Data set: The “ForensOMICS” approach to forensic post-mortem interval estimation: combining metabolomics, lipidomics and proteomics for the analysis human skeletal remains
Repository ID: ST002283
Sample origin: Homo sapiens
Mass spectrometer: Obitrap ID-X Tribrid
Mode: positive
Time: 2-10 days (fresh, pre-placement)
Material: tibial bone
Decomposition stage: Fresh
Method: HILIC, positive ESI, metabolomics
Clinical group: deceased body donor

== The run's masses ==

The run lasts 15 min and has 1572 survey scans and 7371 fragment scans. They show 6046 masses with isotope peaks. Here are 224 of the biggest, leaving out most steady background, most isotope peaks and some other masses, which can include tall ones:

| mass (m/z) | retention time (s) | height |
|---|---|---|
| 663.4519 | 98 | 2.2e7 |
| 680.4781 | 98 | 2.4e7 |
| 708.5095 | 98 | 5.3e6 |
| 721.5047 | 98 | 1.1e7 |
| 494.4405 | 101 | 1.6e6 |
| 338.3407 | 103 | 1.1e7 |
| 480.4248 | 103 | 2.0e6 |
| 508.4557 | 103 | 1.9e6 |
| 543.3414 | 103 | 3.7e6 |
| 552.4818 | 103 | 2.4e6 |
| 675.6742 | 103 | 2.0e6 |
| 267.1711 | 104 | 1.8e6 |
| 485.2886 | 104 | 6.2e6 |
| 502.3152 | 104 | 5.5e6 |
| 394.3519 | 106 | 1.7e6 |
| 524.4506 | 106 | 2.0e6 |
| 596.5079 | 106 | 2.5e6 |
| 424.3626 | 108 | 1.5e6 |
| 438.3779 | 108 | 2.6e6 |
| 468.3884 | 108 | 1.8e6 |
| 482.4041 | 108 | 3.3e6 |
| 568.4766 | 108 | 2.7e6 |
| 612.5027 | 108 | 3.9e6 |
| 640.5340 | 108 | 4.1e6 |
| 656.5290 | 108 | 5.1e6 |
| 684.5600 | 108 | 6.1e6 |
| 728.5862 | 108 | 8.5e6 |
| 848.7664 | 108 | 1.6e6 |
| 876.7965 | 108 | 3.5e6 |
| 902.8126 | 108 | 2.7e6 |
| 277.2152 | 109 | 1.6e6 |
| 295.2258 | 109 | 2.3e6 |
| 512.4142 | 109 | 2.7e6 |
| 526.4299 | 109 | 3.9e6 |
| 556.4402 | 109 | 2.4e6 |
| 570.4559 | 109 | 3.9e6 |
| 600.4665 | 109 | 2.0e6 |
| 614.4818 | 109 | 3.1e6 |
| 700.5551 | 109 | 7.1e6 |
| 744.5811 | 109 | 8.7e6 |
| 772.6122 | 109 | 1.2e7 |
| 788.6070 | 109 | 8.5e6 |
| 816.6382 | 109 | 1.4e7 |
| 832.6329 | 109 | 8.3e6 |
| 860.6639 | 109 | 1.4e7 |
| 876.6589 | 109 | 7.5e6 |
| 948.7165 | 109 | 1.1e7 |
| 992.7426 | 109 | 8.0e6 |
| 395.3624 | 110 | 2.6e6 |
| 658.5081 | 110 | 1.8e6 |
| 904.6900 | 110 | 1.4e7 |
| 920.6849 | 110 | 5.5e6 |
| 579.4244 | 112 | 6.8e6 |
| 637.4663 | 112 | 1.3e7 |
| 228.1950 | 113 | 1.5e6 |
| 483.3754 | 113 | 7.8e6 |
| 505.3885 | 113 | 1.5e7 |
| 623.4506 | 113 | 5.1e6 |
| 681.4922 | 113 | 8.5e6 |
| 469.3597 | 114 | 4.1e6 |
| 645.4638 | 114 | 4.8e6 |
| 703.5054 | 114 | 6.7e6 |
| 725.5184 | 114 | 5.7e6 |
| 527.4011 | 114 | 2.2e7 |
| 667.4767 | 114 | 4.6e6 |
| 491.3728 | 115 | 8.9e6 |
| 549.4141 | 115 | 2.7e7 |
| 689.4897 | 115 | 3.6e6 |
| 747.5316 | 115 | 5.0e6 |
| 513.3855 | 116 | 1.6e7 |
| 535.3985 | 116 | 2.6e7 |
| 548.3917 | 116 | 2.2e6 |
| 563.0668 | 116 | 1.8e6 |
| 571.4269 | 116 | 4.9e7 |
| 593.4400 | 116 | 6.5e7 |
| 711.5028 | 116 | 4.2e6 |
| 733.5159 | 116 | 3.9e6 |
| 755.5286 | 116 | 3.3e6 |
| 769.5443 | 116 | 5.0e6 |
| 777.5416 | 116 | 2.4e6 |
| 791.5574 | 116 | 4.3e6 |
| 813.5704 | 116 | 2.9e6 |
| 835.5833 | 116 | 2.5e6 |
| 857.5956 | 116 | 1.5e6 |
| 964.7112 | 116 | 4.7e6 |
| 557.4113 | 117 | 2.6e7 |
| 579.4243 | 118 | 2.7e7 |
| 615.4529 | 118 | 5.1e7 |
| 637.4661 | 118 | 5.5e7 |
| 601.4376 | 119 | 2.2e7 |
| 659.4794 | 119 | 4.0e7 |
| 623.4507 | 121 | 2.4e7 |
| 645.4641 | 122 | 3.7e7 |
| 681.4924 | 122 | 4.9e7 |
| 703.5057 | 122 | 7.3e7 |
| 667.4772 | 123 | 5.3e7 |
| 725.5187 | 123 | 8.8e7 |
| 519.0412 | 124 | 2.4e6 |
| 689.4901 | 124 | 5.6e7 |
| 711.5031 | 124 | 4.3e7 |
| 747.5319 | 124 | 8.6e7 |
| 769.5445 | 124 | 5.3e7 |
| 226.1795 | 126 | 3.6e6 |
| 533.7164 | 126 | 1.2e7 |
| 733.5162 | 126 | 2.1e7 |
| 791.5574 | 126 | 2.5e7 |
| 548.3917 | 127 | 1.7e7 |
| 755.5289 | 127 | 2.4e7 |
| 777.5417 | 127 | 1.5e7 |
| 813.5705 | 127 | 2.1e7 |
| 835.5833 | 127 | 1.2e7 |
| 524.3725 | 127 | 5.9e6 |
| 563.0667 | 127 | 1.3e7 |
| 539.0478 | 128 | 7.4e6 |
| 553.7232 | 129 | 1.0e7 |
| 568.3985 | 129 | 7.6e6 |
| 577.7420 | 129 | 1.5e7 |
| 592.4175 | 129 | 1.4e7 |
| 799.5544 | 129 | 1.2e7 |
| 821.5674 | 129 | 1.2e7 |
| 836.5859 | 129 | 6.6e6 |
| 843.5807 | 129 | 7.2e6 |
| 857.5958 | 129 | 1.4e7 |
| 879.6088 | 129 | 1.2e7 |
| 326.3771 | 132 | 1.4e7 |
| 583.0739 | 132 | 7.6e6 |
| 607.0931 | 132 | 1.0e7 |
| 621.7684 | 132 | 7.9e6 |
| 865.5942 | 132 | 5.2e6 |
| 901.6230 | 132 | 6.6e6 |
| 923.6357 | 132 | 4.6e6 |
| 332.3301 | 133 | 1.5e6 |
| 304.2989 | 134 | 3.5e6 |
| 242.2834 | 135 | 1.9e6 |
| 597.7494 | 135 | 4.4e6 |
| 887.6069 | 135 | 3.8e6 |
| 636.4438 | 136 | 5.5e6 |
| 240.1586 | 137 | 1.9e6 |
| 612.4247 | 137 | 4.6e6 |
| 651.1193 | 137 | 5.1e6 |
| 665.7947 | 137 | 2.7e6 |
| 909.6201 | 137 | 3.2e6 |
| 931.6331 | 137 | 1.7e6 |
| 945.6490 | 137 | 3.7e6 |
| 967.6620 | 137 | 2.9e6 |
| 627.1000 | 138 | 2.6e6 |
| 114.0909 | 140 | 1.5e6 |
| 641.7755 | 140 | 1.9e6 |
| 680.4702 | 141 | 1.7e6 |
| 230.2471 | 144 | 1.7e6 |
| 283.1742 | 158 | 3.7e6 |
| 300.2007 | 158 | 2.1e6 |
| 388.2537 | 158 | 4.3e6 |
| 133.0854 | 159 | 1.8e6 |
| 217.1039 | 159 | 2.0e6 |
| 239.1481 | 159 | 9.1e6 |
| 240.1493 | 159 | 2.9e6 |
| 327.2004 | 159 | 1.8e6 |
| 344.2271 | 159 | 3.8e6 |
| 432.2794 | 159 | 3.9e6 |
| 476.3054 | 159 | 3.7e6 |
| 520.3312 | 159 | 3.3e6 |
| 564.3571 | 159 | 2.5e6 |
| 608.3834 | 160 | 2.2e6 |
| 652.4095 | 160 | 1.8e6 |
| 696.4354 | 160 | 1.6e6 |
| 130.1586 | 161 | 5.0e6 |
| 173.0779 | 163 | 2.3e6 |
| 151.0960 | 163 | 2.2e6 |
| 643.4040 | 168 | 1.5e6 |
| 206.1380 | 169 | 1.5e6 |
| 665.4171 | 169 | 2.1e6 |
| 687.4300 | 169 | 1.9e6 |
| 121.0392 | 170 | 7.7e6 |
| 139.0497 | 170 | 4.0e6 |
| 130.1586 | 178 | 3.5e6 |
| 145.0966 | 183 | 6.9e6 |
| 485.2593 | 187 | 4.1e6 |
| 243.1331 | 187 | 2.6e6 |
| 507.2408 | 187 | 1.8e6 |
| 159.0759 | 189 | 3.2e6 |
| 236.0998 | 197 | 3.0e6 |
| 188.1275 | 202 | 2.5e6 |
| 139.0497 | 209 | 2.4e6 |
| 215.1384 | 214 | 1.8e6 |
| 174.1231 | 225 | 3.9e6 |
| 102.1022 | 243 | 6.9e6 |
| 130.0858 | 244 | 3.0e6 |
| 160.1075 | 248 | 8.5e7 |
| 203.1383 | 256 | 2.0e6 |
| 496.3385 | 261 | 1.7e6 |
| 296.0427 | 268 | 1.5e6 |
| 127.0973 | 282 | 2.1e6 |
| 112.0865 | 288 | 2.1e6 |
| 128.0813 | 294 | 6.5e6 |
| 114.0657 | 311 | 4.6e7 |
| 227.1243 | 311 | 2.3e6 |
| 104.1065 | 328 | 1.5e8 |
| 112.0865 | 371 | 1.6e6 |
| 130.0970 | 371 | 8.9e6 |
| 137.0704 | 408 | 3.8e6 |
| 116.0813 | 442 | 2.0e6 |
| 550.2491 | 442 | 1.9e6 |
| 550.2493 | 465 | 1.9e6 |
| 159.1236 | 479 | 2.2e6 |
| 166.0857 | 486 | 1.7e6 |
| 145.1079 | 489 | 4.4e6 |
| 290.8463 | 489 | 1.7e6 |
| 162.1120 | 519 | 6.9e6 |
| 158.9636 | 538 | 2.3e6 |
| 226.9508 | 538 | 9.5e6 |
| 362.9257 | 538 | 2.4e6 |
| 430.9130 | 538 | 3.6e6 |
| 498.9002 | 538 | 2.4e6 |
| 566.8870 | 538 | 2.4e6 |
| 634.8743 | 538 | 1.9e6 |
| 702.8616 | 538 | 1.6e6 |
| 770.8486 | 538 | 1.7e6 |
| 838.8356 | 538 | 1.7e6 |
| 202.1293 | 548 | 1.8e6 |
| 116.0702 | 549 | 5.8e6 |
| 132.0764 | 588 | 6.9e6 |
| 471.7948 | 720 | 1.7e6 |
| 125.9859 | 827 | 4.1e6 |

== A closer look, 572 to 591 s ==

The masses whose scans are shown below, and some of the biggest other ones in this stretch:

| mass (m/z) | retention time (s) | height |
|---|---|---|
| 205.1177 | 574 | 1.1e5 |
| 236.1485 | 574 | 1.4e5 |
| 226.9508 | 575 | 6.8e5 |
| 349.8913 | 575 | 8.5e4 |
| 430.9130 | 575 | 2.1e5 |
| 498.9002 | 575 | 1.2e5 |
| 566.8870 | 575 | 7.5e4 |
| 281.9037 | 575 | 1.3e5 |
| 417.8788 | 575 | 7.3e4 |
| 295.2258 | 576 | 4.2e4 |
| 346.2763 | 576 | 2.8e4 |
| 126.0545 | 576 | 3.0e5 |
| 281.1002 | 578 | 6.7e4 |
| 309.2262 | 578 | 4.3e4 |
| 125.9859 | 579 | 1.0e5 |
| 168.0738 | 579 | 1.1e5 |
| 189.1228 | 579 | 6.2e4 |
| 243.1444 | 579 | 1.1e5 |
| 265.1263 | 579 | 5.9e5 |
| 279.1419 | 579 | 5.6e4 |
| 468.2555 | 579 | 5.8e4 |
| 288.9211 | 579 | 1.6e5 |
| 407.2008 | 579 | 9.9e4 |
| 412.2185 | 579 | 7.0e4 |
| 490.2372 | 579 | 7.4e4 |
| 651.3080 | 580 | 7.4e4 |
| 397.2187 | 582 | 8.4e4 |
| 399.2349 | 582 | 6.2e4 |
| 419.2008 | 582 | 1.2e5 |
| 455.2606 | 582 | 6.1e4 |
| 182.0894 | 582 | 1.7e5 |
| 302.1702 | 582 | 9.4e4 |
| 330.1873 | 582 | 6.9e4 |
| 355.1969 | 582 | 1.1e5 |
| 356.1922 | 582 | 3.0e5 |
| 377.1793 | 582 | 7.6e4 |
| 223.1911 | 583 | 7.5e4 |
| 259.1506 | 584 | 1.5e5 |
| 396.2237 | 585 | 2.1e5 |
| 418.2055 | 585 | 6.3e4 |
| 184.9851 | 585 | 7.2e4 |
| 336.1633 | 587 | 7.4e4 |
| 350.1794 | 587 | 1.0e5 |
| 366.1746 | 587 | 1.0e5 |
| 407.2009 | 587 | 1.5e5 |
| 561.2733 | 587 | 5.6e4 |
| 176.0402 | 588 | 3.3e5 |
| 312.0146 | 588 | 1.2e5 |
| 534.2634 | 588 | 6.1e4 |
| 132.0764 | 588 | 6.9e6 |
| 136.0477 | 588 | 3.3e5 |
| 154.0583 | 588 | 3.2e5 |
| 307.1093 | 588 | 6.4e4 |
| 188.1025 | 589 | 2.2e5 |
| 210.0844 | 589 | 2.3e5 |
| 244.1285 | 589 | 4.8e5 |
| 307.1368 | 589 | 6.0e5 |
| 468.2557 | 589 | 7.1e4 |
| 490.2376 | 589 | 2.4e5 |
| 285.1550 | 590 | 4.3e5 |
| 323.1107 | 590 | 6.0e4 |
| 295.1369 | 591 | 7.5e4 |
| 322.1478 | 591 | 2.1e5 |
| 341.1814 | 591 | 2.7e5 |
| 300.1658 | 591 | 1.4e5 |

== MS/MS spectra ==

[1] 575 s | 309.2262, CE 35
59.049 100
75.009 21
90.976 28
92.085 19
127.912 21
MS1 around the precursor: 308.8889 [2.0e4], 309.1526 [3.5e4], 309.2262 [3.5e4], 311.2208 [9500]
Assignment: [M+H]+ of C15H32O6; best candidate, uncertain: PPG (5), CC(O)COC(C)COC(C)COC(C)COC(C)CO. Likely class: Organooxygen compounds. The spectrum may be mixed.
Possible structures for C15H32O6 [M+H]+ (probability):
- PPG (5), CC(O)COC(C)COC(C)COC(C)COC(C)CO 0.62
- 1,2,3-Tris((1-ethoxy)ethoxy)propane, CCOC(C)OCC(COC(C)OCC)OC(C)OCC 0.04
- something else 0.34
Peak assignments:
- 59.049 C3H7O+

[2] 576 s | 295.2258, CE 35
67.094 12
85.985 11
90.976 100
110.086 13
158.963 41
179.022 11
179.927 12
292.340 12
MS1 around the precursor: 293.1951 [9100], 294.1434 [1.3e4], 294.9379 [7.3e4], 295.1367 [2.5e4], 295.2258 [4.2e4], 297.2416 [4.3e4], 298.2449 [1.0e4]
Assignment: Tentative composition C18H31O3+. This scan alone may not settle the call. Much of the strong signal is not assigned to this ion. The spectrum may be mixed.

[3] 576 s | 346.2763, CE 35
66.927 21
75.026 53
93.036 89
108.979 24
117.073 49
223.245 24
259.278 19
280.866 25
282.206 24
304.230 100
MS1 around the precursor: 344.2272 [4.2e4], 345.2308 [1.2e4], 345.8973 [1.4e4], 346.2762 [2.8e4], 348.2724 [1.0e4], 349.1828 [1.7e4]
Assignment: Losses from the precursor: C3H6 to 304.230. Candidate ion formulas, none certain: C19H40NO2S+, score 0.10. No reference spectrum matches.

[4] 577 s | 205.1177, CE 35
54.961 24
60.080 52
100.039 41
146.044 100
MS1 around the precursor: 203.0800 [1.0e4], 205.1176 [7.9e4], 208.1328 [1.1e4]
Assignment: Composition C8H17N2O4+; not identified further.
Peak assignments:
- 60.080 C3H10N+ loss of C5H7NO4
- 100.039 C4H6NO2+ loss of C4H11NO2
- 146.044 C5H8NO4+ loss of C3H9N

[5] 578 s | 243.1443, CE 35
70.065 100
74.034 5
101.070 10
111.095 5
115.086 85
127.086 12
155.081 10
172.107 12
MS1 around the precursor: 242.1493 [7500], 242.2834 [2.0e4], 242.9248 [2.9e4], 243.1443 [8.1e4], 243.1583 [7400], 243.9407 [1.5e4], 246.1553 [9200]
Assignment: C10H19N4O3+; most likely C10H18N4O3 as [M+H]+. No structure assigned.
Possible structures for C10H18N4O3 [M+H]+ (probability):
- CC(N)C(=O)NCC(=O)N1CCCC1C(N)=O (in silico) 0.21
- something else 0.79
Peak assignments:
- 70.065 C4H8N+ loss of C6H11N3O3
- 101.070 C4H9N2O+ loss of C6H10N2O2
- 115.086 C5H11N2O+ loss of C5H8N2O2
- 127.086 C6H11N2O+ loss of C4H8N2O2
- 155.081 C7H11N2O2+ loss of C3H8N2O
- 172.107 C7H14N3O2+ loss of C3H5NO

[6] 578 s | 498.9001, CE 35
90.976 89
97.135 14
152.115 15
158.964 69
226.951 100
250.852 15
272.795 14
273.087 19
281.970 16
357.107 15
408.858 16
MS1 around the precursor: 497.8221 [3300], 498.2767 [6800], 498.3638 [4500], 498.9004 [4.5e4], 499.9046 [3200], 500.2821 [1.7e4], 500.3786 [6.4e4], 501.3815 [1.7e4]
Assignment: Likely salt cluster ion.

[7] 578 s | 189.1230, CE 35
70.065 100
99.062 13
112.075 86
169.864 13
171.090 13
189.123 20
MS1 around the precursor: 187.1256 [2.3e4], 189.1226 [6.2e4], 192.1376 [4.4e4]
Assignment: Composition C8H17N2O3+; not identified further.
Possible structures for C8H16N2O3 [M+H]+ (probability):
- CC(=O)NCCCC(N)CC(=O)O 0.26
- something else 0.74
Peak assignments:
- 70.065 C4H8N+ loss of C4H9NO3
- 112.075 C6H10NO+ loss of C2H7NO2
- 189.123 C8H17N2O3+ (precursor)

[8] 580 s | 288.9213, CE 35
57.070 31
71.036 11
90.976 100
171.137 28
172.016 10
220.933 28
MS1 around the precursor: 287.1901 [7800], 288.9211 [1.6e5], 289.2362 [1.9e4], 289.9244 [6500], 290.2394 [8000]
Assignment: No confident formula. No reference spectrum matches.

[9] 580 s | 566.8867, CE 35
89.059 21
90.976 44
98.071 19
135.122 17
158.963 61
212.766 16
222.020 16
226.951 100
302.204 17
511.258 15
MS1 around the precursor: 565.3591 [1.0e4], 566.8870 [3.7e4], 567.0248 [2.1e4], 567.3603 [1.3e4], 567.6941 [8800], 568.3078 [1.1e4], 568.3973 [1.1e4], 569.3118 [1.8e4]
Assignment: Likely salt cluster ion.

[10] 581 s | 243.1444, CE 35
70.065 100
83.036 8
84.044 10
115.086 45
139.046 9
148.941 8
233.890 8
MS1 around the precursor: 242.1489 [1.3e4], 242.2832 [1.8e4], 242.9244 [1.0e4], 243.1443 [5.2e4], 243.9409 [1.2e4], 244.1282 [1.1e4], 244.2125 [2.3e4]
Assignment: C10H19N4O3+; most likely C10H18N4O3 as [M+H]+. No structure assigned. Likely class: Carboxylic acids and derivatives.
Possible structures for C10H18N4O3 [M+H]+ (probability):
- NC(=O)CCC(N)C(=O)NC(=O)C1CCCN1 (in silico) 0.07
- 2-(pyrrolidine-2-carbonylamino)pentanediamide, NC(=O)CCC(NC(=O)C1CCCN1)C(N)=O (in silico) 0.06
- something else 0.87
Peak assignments:
- 70.065 C4H8N+ loss of C6H11N3O3
- 84.044 C4H6NO+ loss of C6H13N3O2
- 115.086 C5H11N2O+ loss of C5H8N2O2

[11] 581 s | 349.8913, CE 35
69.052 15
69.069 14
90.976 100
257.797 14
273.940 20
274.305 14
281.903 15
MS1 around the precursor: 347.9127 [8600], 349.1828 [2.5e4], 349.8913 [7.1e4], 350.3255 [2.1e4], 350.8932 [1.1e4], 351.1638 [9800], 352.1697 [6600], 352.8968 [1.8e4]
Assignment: Likely inorganic or metal-containing ion.

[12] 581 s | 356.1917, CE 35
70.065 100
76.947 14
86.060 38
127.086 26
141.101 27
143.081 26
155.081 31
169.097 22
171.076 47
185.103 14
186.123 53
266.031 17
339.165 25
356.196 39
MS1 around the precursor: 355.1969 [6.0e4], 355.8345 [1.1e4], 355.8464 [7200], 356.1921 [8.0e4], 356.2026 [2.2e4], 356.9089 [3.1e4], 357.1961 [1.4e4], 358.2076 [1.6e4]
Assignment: C15H26N5O5+; most likely C15H25N5O5 as [M+H]+. No structure assigned. Likely class: Carboxylic acids and derivatives.
Peak assignments:
- 70.065 C4H8N+
- 86.060 C4H8NO+
- 127.086 C6H11N2O+
- 141.101 C7H13N2O+
- 143.081 C6H11N2O2+
- 155.081 C7H11N2O2+
- 169.097 C8H13N2O2+ loss of C7H13N3O3
- 171.076 C7H11N2O3+ loss of C8H15N3O2
- 185.103 C7H13N4O2+ loss of C8H13NO3
- 186.123 C8H16N3O2+ loss of C7H10N2O3
- 339.165 C15H23N4O5+ loss of NH3

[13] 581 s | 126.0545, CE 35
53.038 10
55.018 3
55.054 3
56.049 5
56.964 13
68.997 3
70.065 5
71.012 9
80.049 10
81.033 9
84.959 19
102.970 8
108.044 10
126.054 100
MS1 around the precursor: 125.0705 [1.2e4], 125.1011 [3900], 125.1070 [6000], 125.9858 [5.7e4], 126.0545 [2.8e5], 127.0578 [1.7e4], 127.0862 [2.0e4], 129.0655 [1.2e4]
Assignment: Composition C6H8NO2+; not identified further. May be an in-source fragment.
Peak assignments:
- 53.038 C4H5+ loss of C2H3NO2
- 55.018 C3H3O+ loss of C3H5NO
- 55.054 C4H7+ loss of C2HNO2
- 56.049 C3H6N+ loss of C3H2O2
- 68.997 C3HO2+ loss of C3H7N
- 70.065 C4H8N+ loss of C2O2
- 71.012 C3H3O2+ loss of C3H5N
- 80.049 C5H6N+ loss of CH2O2
- 81.033 C5H5O+ loss of CH3NO
- 108.044 C6H6NO+ loss of H2O
- 126.054 C6H8NO2+ (precursor)

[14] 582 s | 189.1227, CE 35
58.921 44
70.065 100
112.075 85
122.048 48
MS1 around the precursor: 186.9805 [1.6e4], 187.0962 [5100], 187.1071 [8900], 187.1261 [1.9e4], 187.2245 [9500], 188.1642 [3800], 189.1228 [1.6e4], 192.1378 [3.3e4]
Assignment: Composition C8H17N2O3+; not identified further.
Possible structures for C8H16N2O3 [M+H]+ (probability):
- CC(=O)NCCCC(N)CC(=O)O 0.10
- CON=CC1(O)CN(C)CCC1O (in silico) 0.07
- something else 0.83
Peak assignments:
- 70.065 C4H8N+ loss of C4H9NO3
- 112.075 C6H10NO+ loss of C2H7NO2

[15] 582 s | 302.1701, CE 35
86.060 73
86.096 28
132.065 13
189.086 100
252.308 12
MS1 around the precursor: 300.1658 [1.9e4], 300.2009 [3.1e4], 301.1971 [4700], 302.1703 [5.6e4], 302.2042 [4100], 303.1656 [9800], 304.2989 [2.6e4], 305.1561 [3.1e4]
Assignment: C13H24N3O5+; most likely C13H23N3O5 as [M+H]+. No structure assigned.
Possible structures for C13H23N3O5 [M+H]+ (probability):
- CC(C)CC(N)C(=O)N1CC(O)CC1C(=O)NCC(=O)O (in silico) 0.09
- CCC(C)C(N)C(=O)N1CC(O)CC1C(=O)NCC(=O)O (in silico) 0.06
- something else 0.85
Peak assignments:
- 86.060 C4H8NO+
- 86.096 C5H12N+
- 132.065 C5H10NO3+ loss of C8H14N2O2
- 189.086 C7H13N2O4+ loss of C6H11NO

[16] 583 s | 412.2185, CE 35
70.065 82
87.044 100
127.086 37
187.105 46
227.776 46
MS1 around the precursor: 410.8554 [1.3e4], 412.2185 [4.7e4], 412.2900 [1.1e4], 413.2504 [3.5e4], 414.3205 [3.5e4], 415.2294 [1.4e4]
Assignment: C18H30N5O6+; most likely C18H29N5O6 as [M+H]+. No structure assigned. This scan alone may not settle the call.
Possible structures for C18H29N5O6 [M+H]+ (probability):
- CC(NC(=O)C1CCCN1C(=O)CNC(=O)C(C)NC(=O)C1CCCN1)C(=O)O (in silico) 0.10
- something else 0.90
Peak assignments:
- 70.065 C4H8N+
- 87.044 C4H7O2+
- 127.086 C6H11N2O+

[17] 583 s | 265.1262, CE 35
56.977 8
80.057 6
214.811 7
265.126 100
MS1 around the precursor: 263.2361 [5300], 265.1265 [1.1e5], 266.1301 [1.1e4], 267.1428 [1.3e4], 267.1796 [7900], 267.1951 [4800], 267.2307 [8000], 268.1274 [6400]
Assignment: Elutes with scan 5, and together they fit one molecule, C10H18N4O3, as [M+H]+ there and [M+Na]+ here. That would make the ion C10H18N4NaO3+.

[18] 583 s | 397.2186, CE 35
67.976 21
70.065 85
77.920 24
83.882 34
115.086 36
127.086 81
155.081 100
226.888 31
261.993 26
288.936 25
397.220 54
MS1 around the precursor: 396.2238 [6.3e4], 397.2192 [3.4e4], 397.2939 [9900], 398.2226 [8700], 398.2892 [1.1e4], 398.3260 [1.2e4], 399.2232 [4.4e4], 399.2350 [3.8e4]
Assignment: No confident formula. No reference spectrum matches.

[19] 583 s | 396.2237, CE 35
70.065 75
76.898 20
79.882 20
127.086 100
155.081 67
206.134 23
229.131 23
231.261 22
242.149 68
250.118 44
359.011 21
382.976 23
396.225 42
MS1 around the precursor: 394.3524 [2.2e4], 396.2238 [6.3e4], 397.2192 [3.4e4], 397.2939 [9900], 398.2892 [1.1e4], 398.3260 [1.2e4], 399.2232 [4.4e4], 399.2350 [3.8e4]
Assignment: C18H30N5O5+; most likely C18H29N5O5 as [M+H]+. No structure assigned. Likely class: Carboxylic acids and derivatives.
Possible structures for C18H29N5O5 [M+H]+ (probability):
- NCC(=O)N1CCCC1C(=O)N1CC(O)CC1C(=O)NCC(=O)N1CCCC1 (in silico) 0.15
- something else 0.85
Peak assignments:
- 70.065 C4H8N+
- 127.086 C6H11N2O+
- 155.081 C7H11N2O2+
- 229.131 C12H15N5+•
- 242.149 C11H20N3O3+ loss of C7H10N2O2
- 250.118 C12H16N3O3+ loss of C6H14N2O2
- 396.225 C18H30N5O5+ (precursor)

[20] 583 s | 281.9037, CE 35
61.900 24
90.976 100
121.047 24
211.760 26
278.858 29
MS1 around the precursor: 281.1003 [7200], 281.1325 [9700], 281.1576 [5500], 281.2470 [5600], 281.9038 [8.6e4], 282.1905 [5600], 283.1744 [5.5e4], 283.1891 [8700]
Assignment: Likely inorganic or metal-containing ion.

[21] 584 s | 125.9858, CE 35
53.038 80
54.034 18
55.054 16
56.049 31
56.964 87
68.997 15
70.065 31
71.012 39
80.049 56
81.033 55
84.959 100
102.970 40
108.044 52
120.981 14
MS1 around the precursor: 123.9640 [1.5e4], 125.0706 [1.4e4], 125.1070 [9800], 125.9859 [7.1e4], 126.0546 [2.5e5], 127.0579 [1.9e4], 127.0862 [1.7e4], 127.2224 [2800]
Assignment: No confident formula. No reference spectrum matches. The spectrum may be mixed.

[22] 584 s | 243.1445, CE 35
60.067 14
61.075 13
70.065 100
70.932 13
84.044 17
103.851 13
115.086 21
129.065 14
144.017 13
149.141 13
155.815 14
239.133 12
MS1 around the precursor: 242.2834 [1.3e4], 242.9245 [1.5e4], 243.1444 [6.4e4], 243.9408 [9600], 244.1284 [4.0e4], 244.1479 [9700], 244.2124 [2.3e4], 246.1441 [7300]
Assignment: Tentative composition C10H19N4O3+.
Possible structures for C10H18N4O3 [M+H]+ (probability):
- CC(NC(=O)C1CCCN1C(=O)CN)C(N)=O (in silico) 0.08
- CC(NC(=O)CN)C(=O)N1CCCC1C(N)=O 0.07
- something else 0.85
Peak assignments:
- 61.075 C2H9N2+ loss of C8H10N2O3
- 70.065 C4H8N+ loss of C6H11N3O3
- 84.044 C4H6NO+ loss of C6H13N3O2
- 115.086 C5H11N2O+ loss of C5H8N2O2
- 129.065 C5H9N2O2+ loss of C5H10N2O

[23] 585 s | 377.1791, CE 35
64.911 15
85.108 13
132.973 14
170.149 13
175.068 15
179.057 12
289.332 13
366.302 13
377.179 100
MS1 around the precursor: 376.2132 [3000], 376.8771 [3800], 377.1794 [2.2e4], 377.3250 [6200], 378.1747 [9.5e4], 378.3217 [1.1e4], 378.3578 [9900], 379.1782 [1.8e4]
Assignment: Tentative composition C16H26N4NaO5+. Another ion of the same compound would help confirm this.

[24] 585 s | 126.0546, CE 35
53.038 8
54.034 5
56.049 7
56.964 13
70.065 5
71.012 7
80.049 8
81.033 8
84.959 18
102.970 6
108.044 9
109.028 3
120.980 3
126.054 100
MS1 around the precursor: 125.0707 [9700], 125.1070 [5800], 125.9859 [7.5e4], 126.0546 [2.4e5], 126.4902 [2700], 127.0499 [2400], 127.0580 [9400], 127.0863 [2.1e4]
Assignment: Composition C6H8NO2+; not identified further. May be an in-source fragment.
Peak assignments:
- 53.038 C4H5+ loss of C2H3NO2
- 54.034 C3H4N+ loss of C3H4O2
- 56.049 C3H6N+ loss of C3H2O2
- 70.065 C4H8N+ loss of C2O2
- 71.012 C3H3O2+ loss of C3H5N
- 80.049 C5H6N+ loss of CH2O2
- 81.033 C5H5O+ loss of CH3NO
- 108.044 C6H6NO+ loss of H2O
- 109.028 C6H5O2+ loss of NH3
- 126.054 C6H8NO2+ (precursor)

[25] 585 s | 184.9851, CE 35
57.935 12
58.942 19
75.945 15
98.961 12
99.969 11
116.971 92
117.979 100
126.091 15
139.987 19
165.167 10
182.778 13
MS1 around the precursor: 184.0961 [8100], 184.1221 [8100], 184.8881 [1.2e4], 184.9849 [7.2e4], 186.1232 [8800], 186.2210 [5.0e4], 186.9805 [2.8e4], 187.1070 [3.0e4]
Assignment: Likely inorganic or metal-containing ion.

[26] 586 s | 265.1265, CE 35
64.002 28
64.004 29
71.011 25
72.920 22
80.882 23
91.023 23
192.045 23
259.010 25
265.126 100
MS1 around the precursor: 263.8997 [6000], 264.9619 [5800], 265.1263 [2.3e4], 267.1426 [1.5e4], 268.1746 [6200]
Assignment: Appears at about the same time as scan 5, and the two masses fit one molecule, C10H18N4O3, as [M+H]+ there and [M+Na]+ here. So this ion is probably C10H18N4NaO3+.

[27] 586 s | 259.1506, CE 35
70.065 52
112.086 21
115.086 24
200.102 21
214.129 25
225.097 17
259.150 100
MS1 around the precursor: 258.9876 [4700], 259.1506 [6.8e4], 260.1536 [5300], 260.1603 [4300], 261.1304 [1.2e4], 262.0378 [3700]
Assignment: C9H19N6O3+; most likely C9H18N6O3 as [M+H]+. No structure assigned. Likely class: Carboxylic acids and derivatives.
Possible structures for C9H18N6O3 [M+H]+ (probability):
- NC(=O)C(CCCN=C(N)N)NC(=O)CNC=O 0.16
- NC(=O)CNC(=O)C(CCCN=C(N)N)NC=O (in silico) 0.14
- NCC(=O)NC(CCCN=C(N)N)C(=O)NC=O (in silico) 0.03
- something else 0.67
Peak assignments:
- 70.065 C4H8N+ loss of C5H11N5O3
- 112.086 C5H10N3+ loss of C4H9N3O3
- 115.086 C5H11N2O+ loss of C4H8N4O2
- 200.102 C8H14N3O3+ loss of CH5N3
- 214.129 C8H16N5O2+ loss of CH3NO
- 259.150 C9H19N6O3+ (precursor)

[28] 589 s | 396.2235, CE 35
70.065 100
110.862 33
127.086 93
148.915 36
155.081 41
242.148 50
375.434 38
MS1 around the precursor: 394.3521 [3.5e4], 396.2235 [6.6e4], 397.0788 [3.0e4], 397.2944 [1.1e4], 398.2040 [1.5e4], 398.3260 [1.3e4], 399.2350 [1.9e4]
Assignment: C18H30N5O5+; most likely C18H29N5O5 as [M+H]+. No structure assigned. Likely class: Carboxylic acids and derivatives.
Possible structures for C18H29N5O5 [M+H]+ (probability):
- NCC(=O)N1CCCC1C(=O)N1CC(O)CC1C(=O)NCC(=O)N1CCCC1 (in silico) 0.15
- something else 0.85
Peak assignments:
- 70.065 C4H8N+
- 127.086 C6H11N2O+
- 155.081 C7H11N2O2+
- 242.148 C11H20N3O3+ loss of C7H10N2O2

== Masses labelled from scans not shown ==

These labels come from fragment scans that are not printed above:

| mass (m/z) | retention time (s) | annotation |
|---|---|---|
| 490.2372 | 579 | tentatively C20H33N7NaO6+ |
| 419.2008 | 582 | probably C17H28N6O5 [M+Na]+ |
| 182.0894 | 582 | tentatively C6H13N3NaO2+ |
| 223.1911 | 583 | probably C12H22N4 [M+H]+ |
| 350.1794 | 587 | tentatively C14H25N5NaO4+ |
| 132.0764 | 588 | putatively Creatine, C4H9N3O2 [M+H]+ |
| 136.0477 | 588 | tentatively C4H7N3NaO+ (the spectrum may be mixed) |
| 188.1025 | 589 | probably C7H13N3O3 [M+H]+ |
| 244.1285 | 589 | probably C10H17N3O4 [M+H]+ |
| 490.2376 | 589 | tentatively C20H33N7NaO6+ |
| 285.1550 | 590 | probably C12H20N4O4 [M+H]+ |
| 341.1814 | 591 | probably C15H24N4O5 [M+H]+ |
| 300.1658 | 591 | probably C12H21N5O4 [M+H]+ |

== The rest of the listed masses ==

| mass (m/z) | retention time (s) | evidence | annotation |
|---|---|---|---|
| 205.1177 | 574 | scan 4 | C8H17N2O4+ |
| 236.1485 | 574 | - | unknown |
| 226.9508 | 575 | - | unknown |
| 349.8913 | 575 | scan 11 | probably an inorganic or metal-containing ion |
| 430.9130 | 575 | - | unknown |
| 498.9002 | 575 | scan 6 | probably a salt cluster ion |
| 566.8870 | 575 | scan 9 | probably a salt cluster ion |
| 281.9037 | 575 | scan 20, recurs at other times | probably an inorganic or metal-containing ion (perhaps background, or a peak's tail) |
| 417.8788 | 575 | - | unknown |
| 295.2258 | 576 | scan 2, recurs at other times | tentatively C18H31O3+ (the spectrum may be mixed) (perhaps background, or a peak's tail) |
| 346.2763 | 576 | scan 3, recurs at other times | unknown (perhaps background, or a peak's tail) |
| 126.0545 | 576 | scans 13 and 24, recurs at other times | C6H8NO2+ (perhaps background, or a peak's tail) |
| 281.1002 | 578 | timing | probably [M+K]+ of the molecule that gives 243.1444 (C10H18N4O3) |
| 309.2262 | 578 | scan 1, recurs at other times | tentatively PPG (5), C15H32O6 [M+H]+ (the spectrum may be mixed), usually a lab contaminant (perhaps background, or a peak's tail) |
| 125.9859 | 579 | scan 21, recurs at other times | unknown (perhaps background, or a peak's tail) |
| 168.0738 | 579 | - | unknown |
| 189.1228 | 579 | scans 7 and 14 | C8H17N2O3+ |
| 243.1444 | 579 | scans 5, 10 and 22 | probably C10H18N4O3 [M+H]+ |
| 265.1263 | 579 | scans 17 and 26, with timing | probably [M+Na]+ of the molecule that gives 243.1444 (C10H18N4O3) |
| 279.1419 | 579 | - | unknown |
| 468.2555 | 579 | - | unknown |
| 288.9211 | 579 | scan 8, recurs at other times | unknown (perhaps background, or a peak's tail) |
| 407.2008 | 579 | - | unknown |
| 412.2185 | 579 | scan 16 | probably C18H29N5O6 [M+H]+ |
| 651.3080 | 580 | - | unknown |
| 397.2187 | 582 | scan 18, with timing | probably [M+H]+ of the molecule that gives 419.2008 (C17H28N6O5) |
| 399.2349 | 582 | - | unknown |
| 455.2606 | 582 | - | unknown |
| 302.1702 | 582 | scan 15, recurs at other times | probably C13H23N3O5 [M+H]+ (perhaps background, or a peak's tail) |
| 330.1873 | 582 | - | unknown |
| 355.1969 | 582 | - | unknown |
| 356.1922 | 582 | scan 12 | probably C15H25N5O5 [M+H]+ |
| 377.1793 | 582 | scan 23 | tentatively C16H26N4NaO5+ |
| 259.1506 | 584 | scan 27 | probably C9H18N6O3 [M+H]+ |
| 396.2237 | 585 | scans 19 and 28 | probably C18H29N5O5 [M+H]+ |
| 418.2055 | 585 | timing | probably [M+Na]+ of the molecule that gives 396.2237 (C18H29N5O5) |
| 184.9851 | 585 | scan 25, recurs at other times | probably an inorganic or metal-containing ion (perhaps background, or a peak's tail) |
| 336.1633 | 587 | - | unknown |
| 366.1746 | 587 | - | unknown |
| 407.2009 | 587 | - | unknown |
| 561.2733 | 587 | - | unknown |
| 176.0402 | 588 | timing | probably [M+2Na-H]+ of the molecule that gives 132.0764 (putatively Creatine) |
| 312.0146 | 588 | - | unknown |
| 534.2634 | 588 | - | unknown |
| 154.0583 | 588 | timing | probably [M+Na]+ of the molecule that gives 132.0764 (putatively Creatine) |
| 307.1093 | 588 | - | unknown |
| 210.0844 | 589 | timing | probably [M+Na]+ of the molecule that gives 188.1025 (C7H13N3O3) |
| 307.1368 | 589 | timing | probably [M+Na]+ of the molecule that gives 285.1550 (C12H20N4O4) |
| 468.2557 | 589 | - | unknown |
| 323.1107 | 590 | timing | probably [M+K]+ of the molecule that gives 285.1550 (C12H20N4O4) |
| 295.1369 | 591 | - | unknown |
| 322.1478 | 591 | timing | probably [M+Na]+ of the molecule that gives 300.1658 (C12H21N5O4) |

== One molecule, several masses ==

- At 579 s, 3 masses probably come from one molecule, C10H18N4O3: 243.1444 [M+H]+, 265.1263 [M+Na]+ and 281.1002 [M+K]+.
- At 582 s, 2 masses probably come from one molecule, C17H28N6O5: 419.2008 [M+Na]+ and 397.2187 [M+H]+.
- At 585 s, 2 masses probably come from one molecule, C18H29N5O5: 396.2237 [M+H]+ and 418.2055 [M+Na]+.
- At 588 s, 3 masses probably come from one molecule, putatively Creatine (C4H9N3O2): 132.0764 [M+H]+, 154.0583 [M+Na]+ and 176.0402 [M+2Na-H]+.
- At 589 s, 2 masses probably come from one molecule, C7H13N3O3: 188.1025 [M+H]+ and 210.0844 [M+Na]+.
- At 590 s, 3 masses probably come from one molecule, C12H20N4O4: 285.1550 [M+H]+, 307.1368 [M+Na]+ and 323.1107 [M+K]+.
- At 591 s, 2 masses probably come from one molecule, C12H21N5O4: 300.1658 [M+H]+ and 322.1478 [M+Na]+.